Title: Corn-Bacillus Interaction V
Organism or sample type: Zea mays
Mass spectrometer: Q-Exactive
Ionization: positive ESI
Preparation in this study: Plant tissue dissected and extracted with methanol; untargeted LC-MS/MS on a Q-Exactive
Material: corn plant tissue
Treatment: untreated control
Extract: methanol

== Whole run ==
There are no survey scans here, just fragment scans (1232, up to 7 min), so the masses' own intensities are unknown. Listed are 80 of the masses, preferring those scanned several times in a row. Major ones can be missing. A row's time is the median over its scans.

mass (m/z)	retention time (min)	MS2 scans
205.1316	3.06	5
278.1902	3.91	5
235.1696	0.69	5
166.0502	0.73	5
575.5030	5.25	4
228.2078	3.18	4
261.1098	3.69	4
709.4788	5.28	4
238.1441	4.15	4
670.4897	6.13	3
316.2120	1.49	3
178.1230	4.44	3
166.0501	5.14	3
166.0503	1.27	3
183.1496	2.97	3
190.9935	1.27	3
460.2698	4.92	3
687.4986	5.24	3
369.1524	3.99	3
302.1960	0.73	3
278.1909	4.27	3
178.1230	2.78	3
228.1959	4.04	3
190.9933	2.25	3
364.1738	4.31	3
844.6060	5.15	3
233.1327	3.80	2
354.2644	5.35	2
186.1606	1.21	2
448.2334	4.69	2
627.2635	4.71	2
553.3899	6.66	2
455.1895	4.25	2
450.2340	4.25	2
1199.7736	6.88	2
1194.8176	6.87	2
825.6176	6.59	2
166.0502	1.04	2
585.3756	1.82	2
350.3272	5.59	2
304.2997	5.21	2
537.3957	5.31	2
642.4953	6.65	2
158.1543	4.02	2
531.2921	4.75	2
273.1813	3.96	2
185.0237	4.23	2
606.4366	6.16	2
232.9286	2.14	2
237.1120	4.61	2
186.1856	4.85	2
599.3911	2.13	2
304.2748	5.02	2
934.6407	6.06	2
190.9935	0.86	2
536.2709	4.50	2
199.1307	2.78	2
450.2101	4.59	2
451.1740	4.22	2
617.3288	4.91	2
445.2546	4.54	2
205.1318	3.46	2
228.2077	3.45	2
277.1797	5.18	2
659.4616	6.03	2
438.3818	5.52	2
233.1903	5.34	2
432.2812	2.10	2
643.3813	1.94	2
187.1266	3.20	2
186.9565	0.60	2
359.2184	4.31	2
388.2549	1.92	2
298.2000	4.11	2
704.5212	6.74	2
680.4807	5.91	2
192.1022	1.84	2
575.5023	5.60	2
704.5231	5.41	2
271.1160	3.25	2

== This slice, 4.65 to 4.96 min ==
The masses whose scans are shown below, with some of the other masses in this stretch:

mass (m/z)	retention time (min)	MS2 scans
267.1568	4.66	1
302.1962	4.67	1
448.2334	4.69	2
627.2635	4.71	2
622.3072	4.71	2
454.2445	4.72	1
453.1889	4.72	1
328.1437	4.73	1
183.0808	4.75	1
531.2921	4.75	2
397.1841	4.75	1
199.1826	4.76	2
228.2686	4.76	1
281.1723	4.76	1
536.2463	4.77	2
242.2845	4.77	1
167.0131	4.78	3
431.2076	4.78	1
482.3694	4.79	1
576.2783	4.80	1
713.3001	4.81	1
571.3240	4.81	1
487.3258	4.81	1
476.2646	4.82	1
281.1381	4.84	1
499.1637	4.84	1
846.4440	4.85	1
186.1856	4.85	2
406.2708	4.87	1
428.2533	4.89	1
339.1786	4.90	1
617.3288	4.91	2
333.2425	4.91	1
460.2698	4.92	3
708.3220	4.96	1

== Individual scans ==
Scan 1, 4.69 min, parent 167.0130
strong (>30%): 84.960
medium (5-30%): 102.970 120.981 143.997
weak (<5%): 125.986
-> Reads as inorganic or metal-containing ion.

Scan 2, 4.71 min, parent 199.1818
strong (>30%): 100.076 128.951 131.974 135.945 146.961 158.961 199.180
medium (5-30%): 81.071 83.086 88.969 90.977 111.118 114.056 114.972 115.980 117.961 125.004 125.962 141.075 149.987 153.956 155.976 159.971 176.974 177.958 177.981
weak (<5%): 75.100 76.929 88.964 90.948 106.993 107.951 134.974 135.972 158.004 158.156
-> By mass alone: 83.086 C6H11+, 81.071 C6H9+. No confident formula. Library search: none.

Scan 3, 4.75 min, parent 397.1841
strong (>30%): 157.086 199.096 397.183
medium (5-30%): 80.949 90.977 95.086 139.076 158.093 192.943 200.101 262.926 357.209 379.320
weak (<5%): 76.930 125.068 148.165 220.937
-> Possibly a dimer of the ion at 199.096. By mass alone: 139.076 C8H11O2+, 95.086 C7H11+. No confident formula. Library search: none.

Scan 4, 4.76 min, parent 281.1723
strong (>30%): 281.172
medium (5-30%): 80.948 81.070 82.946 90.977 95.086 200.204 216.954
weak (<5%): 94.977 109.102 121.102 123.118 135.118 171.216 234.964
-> Ion formula probably C14H26NaO4+. This spectrum alone may not be enough to confirm it.

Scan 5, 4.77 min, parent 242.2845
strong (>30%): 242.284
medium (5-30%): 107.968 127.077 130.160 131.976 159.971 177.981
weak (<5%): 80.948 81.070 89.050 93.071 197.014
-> Ion formula probably C16H36N+.

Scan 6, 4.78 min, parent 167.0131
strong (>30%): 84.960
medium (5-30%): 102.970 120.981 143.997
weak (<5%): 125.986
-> Reads as inorganic or metal-containing ion.

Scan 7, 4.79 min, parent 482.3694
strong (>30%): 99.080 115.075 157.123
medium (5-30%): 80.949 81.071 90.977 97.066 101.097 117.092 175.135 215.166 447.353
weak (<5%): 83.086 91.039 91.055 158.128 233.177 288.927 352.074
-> Ion C24H52NO8+, likely [M+NH4]+ of C24H48O8; structure open. Likely class: Organooxygen compounds.
Peaks: 81.071 C6H9+; 97.066 C6H9O+; 99.080 C6H11O+; 101.097 C6H13O+; 115.075 C6H11O2+; 157.123 C9H17O2+; 215.166 C15H21N+•
Structure candidates for C24H48O8 [M+NH4]+, most likely first: C=CCOCC(C)OCC(C)OCC(C)OCC(C)OCC(C)OCC(C)OCC(C)O (in silico): 0.18; C=CCOC(C)COC(C)COC(C)COC(C)COC(C)COC(C)COC(C)CO (in silico): 0.03; none of these: 0.79

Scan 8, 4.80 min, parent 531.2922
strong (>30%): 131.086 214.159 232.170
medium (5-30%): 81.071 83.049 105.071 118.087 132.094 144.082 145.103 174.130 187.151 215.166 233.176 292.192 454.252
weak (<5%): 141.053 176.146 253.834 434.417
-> Ion formula probably C25H43N2O10+.
Peaks: 81.071 C6H9+; 83.049 C5H7O+; 105.071 C8H9+; 118.087 C5H12NO2+; 131.086 C10H11+; 214.159 C15H20N+; 215.166 C15H21N+•; 232.170 C15H22NO+; 233.176 C12H25O4+; 292.192 C17H26NO3+

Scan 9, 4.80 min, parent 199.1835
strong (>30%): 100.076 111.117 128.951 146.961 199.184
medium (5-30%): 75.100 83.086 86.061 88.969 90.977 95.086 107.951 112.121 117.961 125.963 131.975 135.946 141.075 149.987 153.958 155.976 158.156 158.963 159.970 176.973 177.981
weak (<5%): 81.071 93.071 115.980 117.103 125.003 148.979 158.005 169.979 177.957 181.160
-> No confident formula. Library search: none.

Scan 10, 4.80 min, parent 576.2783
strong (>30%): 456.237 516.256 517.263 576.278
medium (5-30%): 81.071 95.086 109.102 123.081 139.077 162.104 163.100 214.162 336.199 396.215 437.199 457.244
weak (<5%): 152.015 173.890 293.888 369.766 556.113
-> Neutral losses: C2H4O2 to 516.256, C6H12O6 to 396.215. By mass alone: 123.081 C8H11O+, 109.102 C8H13+, 95.086 C7H11+, 81.071 C6H9+. No confident formula. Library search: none.

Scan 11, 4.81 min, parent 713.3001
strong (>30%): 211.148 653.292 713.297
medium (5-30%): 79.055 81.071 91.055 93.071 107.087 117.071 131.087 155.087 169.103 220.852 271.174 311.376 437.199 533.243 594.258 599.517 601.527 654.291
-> By mass alone: 155.087 C12H11+, 117.071 C9H9+, 93.071 C7H9+, 91.055 C7H7+, 81.071 C6H9+, 79.055 C6H7+. No confident formula. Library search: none.

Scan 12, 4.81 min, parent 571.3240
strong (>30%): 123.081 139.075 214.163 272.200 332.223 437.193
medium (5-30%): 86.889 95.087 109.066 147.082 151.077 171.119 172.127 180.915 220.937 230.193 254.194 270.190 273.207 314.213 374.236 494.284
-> By mass alone: 123.081 C8H11O+, 109.066 C7H9O+, 95.087 C7H11+. No confident formula. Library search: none.

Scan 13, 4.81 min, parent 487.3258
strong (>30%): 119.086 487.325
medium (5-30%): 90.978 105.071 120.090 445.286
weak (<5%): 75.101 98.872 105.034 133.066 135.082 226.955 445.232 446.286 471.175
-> Appears at about the same time as scan 7, and together they fit one molecule, C24H48O8, as [M+NH4]+ there and [M+Na]+ here. So this ion is probably C24H48NaO8+.
Peaks: 105.034 C7H5O+; 105.071 C8H9+; 119.086 C9H11+; 487.325 C24H48NaO8+ precursor

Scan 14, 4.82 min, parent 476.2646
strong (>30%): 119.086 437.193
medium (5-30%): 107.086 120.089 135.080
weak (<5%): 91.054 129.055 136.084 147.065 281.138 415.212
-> By mass alone: 119.086 C9H11+, 107.086 C8H11+. No confident formula. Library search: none.

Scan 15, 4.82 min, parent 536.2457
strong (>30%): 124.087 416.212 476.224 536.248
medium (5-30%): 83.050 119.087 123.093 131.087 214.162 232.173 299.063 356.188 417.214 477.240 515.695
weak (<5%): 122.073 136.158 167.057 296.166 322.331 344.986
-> Neutral losses: C2H4O2 to 476.224. By mass alone: 123.093 C7H11N2+, 119.087 C9H11+, 83.050 C5H7O+. No confident formula. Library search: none.

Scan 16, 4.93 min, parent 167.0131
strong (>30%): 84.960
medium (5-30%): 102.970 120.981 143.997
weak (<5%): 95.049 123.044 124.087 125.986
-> Reads as inorganic or metal-containing ion.

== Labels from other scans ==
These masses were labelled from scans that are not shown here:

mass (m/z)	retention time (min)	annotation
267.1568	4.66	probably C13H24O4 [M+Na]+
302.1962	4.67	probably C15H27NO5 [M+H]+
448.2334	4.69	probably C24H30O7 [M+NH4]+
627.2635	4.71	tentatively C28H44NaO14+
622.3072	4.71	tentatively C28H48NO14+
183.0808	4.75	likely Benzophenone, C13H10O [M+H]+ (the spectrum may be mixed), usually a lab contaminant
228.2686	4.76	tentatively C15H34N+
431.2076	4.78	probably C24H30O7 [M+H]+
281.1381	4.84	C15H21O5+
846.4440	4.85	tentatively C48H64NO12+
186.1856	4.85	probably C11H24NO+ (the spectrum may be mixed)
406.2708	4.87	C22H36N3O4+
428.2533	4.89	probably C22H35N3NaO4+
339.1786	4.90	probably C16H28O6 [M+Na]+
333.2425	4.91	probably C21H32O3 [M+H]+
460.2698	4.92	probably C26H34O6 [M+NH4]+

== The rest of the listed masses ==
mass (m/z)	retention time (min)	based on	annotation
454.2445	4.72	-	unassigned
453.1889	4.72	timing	probably [M+Na]+ of the molecule that gives 431.2076 (C24H30O7)
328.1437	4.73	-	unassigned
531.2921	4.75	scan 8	tentatively C25H43N2O10+
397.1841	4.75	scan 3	unassigned
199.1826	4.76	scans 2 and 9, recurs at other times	unassigned (perhaps background, or a peak's tail)
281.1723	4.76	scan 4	tentatively C14H26NaO4+
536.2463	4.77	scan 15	unassigned
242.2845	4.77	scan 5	tentatively C16H36N+
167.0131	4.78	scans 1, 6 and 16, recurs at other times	probably an inorganic or metal-containing ion (perhaps background, or a peak's tail)
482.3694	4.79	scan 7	probably C24H48O8 [M+NH4]+
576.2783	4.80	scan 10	unassigned
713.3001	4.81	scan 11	unassigned
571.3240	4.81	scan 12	unassigned
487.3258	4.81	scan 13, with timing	probably [M+Na]+ of the molecule that gives 482.3694 (C24H48O8)
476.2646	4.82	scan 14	unassigned
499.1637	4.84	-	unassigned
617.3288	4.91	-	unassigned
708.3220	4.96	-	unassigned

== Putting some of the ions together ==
- At 4.78 min, 2 masses probably come from one molecule, C24H30O7: 431.2076 [M+H]+ and 453.1889 [M+Na]+.
- At 4.79 min, 2 masses probably come from one molecule, C24H48O8: 482.3694 [M+NH4]+ and 487.3258 [M+Na]+.